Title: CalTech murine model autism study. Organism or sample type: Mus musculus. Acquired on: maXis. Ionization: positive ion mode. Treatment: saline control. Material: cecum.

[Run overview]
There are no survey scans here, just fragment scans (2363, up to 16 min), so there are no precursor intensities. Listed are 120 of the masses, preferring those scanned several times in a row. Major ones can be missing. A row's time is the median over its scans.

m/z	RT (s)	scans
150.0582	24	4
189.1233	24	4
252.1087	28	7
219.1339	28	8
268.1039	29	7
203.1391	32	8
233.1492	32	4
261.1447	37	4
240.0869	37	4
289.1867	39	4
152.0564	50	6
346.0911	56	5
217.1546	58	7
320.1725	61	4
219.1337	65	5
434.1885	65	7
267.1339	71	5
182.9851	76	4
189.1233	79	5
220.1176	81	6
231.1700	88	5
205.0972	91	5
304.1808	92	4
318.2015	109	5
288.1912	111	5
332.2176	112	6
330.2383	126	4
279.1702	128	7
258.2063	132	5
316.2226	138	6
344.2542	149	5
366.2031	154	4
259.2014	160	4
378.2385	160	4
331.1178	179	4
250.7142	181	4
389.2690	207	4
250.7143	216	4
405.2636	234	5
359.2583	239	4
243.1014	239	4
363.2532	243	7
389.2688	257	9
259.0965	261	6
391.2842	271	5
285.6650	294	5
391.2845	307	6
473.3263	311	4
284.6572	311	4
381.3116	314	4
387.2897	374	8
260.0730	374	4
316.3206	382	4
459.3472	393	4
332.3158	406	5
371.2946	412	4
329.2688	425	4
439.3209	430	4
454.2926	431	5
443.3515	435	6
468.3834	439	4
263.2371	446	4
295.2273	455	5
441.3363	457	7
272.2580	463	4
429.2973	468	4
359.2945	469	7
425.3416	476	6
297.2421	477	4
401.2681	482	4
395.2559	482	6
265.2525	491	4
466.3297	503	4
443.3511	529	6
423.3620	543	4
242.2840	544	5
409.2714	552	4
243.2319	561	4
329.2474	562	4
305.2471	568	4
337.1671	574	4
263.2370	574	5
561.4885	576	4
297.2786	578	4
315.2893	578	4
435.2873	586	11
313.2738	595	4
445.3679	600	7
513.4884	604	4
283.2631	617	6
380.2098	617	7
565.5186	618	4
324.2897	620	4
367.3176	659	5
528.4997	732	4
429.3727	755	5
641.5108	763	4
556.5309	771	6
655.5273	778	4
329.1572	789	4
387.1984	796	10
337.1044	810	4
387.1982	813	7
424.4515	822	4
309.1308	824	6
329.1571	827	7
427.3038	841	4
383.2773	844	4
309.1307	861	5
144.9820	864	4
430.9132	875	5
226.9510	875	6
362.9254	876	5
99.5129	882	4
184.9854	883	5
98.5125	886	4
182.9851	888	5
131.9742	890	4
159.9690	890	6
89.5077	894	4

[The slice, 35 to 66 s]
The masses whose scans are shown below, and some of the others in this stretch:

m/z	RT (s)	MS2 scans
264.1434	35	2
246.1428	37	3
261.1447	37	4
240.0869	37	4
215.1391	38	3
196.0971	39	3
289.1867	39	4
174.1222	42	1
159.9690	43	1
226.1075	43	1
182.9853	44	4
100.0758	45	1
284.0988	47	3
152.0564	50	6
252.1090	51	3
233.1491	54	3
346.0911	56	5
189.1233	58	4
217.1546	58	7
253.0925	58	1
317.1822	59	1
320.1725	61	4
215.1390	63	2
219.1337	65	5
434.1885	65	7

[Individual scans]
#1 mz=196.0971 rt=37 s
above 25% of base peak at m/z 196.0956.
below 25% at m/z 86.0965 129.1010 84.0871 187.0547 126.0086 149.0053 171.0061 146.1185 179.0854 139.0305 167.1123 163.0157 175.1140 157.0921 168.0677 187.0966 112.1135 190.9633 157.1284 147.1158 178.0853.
Tentative composition C10H14NO3+. This scan alone may not settle the call.

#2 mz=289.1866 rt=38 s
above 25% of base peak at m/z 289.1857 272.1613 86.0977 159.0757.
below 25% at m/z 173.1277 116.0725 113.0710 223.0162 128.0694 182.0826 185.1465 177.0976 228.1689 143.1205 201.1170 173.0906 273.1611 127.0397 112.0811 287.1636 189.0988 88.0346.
Tentative composition C12H25N4O4+.

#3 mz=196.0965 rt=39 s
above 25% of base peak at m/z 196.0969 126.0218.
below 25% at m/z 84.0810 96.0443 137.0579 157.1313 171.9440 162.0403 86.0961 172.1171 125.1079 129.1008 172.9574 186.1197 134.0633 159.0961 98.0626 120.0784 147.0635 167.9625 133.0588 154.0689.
Tentative composition C10H14NO3+.

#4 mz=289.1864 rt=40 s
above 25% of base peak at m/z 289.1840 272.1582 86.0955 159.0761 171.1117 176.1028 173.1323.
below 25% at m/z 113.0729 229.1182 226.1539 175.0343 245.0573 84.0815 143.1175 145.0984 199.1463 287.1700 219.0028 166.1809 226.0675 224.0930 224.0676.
Low-mass fragments fit 159.0761 C6H11N2O3+, 143.1175 C7H15N2O+. Formula: undetermined. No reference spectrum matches.

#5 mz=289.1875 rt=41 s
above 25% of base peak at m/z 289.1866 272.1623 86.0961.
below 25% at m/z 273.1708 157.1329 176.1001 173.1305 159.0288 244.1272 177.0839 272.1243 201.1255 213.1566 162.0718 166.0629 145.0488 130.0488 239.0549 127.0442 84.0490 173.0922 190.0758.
Low-mass fragments fit 173.0922 C7H13N2O3+, 86.0961 C5H12N+. Formula: undetermined. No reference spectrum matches.

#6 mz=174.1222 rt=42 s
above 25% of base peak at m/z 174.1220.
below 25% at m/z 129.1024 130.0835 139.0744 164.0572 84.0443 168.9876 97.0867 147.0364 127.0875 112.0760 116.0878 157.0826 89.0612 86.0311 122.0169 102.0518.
Low-mass fragments fit 129.1024 C6H13N2O+, 112.0760 C6H10NO+, 84.0443 C4H6NO+. Formula: undetermined. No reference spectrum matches.

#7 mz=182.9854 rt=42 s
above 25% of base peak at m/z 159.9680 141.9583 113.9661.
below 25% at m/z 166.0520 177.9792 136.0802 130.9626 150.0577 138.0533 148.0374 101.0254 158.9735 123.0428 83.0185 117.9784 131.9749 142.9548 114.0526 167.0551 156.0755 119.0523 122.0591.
Reads as inorganic or metal-containing ion.

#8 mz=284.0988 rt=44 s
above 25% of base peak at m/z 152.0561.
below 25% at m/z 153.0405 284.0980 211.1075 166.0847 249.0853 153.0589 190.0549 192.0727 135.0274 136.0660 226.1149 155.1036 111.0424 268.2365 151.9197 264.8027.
C10H14N5O5+; most likely C10H13N5O5 as [M+H]+. No structure assigned.
Possible structures for C10H13N5O5 [M+H]+ (probability): Guanosine, Nc1nc2c(ncn2C2OC(CO)C(O)C2O)c(=O)[nH]1 0.26 | something else 0.74
Peak assignments: 284.0980 = C10H14N5O5+ (precursor) | 153.0405 = C5H5N4O2+ (loss of C5H9NO3) | 152.0561 = C5H6N5O+ (loss of C5H8O4)

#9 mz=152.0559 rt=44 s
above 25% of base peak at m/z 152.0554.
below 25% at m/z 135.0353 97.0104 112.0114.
Tentative composition C5H6N5O+. This scan alone may not settle the call.

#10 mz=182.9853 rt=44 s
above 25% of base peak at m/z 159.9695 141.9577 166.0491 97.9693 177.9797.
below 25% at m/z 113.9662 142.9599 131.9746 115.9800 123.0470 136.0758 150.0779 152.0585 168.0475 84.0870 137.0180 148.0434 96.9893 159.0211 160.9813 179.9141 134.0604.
Reads as inorganic or metal-containing ion.

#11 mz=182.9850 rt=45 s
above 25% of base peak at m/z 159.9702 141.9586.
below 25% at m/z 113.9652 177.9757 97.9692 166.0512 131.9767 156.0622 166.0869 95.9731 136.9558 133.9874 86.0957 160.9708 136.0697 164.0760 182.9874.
Reads as inorganic or metal-containing ion.

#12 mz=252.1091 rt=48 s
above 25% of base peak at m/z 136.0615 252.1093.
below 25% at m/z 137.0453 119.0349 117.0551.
[M+H]+ of C10H13N5O3; best candidate, uncertain: Deoxyadenosine, Nc1ncnc2c1ncn2C1CC(O)C(CO)O1.
Possible structures for C10H13N5O3 [M+H]+ (probability): Deoxyadenosine, Nc1ncnc2c1ncn2C1CC(O)C(CO)O1 0.55 | 5'-deoxyadenosine, CC1OC(n2cnc3c(N)ncnc32)C(O)C1O 0.05 | something else 0.40
Peak assignments: 252.1093 = C10H14N5O3+ (precursor) | 137.0453 = C5H5N4O+ (loss of C5H9NO2) | 136.0615 = C5H6N5+ (loss of C5H8O3) | 119.0349 = C5H3N4+ (loss of C5H11NO3) | 117.0551 = C5H9O3+ (loss of C5H5N5)

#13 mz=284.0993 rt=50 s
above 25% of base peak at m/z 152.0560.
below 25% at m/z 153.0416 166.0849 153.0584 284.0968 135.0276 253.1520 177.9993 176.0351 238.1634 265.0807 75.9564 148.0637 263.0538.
C10H14N5O5+; most likely C10H13N5O5 as [M+H]+. No structure assigned.
Possible structures for C10H13N5O5 [M+H]+ (probability): Guanosine, Nc1nc2c(ncn2C2OC(CO)C(O)C2O)c(=O)[nH]1 0.13 | Nc1c2ncn(C3OC(CO)C(O)C3O)c2nc[n+]1[O-] 0.04 | Crotonoside, Nc1nc(O)nc2c1ncn2C1OC(CO)C(O)C1O 0.03 | something else 0.80
Peak assignments: 284.0968 = C10H14N5O5+ (precursor) | 166.0849 = C7H10N4O+• | 153.0416 = C7H7NO3+• | 152.0560 = C5H6N5O+ (loss of C5H8O4)

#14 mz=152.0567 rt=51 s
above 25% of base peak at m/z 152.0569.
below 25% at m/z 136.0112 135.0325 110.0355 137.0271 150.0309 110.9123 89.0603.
Ion formula C5H6N5O+; adduct and structure open.

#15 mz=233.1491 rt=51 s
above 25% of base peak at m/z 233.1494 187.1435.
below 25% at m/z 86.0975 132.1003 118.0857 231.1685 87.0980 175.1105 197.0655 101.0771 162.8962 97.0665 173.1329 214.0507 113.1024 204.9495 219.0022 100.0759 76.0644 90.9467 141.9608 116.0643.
Tentative composition C10H21N2O4+.

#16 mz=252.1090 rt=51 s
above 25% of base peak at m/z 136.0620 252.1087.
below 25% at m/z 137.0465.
[M+H]+ of C10H13N5O3; best candidate, uncertain: Deoxyadenosine, Nc1ncnc2c1ncn2C1CC(O)C(CO)O1.
Possible structures for C10H13N5O3 [M+H]+ (probability): Deoxyadenosine, Nc1ncnc2c1ncn2C1CC(O)C(CO)O1 0.55 | 5'-deoxyadenosine, CC1OC(n2cnc3c(N)ncnc32)C(O)C1O 0.05 | something else 0.40
Peak assignments: 252.1087 = C10H14N5O3+ (precursor) | 137.0465 = C5H5N4O+ (loss of C5H9NO2) | 136.0620 = C5H6N5+ (loss of C5H8O3)

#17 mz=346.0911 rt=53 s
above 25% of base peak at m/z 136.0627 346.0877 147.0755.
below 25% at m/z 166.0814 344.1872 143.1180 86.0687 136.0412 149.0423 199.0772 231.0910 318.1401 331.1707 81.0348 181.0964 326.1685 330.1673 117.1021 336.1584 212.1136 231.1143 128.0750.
Low-mass fragments fit 143.1180 C7H15N2O+, 117.1021 C5H13N2O+. Formula: undetermined. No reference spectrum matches.

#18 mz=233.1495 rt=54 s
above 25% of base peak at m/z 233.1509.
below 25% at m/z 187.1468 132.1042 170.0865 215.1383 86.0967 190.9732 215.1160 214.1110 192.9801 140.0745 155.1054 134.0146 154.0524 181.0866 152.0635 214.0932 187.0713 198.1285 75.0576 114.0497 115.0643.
Mass differences fit H2O to 215.1383. Low-mass fragments fit 86.0967 C5H12N+. Formula: undetermined. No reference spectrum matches.

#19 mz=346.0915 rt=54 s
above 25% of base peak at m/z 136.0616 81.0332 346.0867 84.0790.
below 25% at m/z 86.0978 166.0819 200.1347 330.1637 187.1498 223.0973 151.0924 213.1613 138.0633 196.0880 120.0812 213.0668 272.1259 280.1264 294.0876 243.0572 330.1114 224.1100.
Low-mass fragments fit 136.0616 C5H6N5+, 120.0812 C8H10N+, 81.0332 C5H5O+. Formula: undetermined. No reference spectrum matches.

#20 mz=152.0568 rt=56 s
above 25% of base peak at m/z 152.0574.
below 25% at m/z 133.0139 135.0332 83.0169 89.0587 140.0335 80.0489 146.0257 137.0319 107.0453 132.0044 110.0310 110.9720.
Ion formula C5H6N5O+; adduct and structure open. This scan alone may not settle the call.

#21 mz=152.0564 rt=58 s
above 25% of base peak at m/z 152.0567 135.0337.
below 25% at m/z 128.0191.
Ion formula C5H6N5O+; adduct and structure open. This scan alone may not settle the call.

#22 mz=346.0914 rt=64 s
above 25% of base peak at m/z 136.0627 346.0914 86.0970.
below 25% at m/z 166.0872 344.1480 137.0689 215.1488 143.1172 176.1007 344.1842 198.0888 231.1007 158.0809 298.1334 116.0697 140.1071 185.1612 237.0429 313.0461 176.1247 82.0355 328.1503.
Tentative composition C11H17N5O6P+. This scan alone may not settle the call.
Possible structures for C11H16N5O6P [M+H]+ (probability): COC1CC(n2cnc3c(N)ncnc32)OC1COP(=O)(O)O 0.12 | COP(=O)(O)OCC1OC(n2cnc3c(N)ncnc32)CC1O 0.09 | something else 0.79
Peak assignments: 346.0914 = C11H17N5O6P+ (precursor) | 313.0461 = C11H12N3O6P+• | 237.0429 = C10H10N2O3P+ (loss of CH7N3O3) | 143.1172 = C7H15N2O+ | 140.1071 = C8H14NO+ | 116.0697 = C5H10NO2+ | 86.0970 = C5H12N+

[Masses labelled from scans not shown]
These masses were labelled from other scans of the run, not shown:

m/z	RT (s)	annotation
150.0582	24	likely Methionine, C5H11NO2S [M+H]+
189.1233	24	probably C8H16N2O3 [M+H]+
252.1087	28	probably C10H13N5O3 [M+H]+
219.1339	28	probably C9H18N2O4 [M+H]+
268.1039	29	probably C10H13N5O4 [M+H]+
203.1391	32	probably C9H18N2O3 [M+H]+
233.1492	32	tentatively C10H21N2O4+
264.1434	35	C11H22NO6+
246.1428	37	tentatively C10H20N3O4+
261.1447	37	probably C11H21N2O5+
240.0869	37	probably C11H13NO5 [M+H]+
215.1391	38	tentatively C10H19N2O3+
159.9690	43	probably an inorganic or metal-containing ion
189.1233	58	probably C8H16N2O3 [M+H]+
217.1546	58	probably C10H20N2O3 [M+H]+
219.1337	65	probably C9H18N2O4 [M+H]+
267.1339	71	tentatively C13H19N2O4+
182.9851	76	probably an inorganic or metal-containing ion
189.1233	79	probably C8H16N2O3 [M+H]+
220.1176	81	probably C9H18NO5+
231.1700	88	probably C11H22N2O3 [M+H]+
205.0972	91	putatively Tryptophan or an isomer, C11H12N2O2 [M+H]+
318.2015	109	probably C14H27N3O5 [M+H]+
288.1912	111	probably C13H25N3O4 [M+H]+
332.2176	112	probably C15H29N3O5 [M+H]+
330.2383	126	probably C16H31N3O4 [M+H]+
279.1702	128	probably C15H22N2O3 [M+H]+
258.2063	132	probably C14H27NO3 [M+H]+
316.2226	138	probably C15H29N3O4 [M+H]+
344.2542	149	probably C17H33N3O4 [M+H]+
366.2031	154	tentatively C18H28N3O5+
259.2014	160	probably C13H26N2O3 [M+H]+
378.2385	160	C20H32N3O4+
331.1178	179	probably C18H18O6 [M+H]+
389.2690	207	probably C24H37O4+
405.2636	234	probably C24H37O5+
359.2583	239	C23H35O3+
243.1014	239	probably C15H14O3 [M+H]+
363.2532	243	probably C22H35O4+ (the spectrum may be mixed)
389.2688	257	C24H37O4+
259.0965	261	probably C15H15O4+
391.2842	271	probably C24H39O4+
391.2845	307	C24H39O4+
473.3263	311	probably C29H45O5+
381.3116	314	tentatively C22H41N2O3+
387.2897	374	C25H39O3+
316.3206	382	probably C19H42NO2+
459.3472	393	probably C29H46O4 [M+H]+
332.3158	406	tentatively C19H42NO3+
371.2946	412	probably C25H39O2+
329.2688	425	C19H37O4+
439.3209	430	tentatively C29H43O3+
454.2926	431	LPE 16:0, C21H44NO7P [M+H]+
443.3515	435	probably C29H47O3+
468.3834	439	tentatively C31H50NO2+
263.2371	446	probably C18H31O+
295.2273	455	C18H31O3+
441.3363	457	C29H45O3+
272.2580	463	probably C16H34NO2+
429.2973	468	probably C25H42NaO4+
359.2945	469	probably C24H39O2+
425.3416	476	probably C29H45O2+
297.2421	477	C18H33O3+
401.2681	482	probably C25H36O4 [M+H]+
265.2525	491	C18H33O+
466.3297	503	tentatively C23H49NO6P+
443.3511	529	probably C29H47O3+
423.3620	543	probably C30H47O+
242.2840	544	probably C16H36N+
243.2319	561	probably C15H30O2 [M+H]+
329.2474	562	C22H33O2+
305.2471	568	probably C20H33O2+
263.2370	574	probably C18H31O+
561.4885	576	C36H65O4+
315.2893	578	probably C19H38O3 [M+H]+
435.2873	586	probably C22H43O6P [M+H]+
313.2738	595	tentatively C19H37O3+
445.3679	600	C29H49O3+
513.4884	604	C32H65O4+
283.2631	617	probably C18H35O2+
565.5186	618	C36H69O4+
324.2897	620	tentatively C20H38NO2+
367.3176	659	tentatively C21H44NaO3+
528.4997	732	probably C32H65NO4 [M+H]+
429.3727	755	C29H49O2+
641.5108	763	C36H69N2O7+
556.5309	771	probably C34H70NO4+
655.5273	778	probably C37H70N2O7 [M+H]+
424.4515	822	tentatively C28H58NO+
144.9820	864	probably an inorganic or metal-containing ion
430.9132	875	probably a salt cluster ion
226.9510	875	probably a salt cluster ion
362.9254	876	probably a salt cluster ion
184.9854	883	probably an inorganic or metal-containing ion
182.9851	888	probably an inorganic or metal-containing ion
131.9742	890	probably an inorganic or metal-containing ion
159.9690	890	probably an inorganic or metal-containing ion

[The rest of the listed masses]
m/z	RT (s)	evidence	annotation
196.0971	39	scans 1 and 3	tentatively C10H14NO3+
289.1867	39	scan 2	tentatively C12H25N4O4+
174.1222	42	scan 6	not assigned
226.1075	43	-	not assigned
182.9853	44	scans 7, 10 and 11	probably an inorganic or metal-containing ion
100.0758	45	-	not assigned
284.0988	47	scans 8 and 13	probably C10H13N5O5 [M+H]+
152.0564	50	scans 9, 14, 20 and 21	tentatively C5H6N5O+
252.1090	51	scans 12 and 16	tentatively Deoxyadenosine, C10H13N5O3 [M+H]+
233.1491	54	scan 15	tentatively C10H21N2O4+
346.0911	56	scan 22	tentatively C11H17N5O6P+
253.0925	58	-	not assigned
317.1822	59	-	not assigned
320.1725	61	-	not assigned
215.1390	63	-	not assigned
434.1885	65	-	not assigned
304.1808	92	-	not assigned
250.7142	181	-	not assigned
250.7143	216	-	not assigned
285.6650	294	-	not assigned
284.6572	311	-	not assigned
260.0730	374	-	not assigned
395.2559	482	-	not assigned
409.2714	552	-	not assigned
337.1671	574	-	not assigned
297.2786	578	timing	probably [M+H-H2O]+ of the molecule that gives 315.2893 (C19H38O3)
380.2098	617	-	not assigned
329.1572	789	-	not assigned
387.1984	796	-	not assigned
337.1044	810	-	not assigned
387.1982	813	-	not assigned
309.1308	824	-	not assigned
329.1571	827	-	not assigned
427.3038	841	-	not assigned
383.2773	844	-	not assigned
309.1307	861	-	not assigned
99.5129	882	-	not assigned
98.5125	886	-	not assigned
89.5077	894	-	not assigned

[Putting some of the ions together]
- At 578 s, 2 masses probably come from one molecule, C19H38O3: 315.2893 [M+H]+ and 297.2786 [M+H-H2O]+.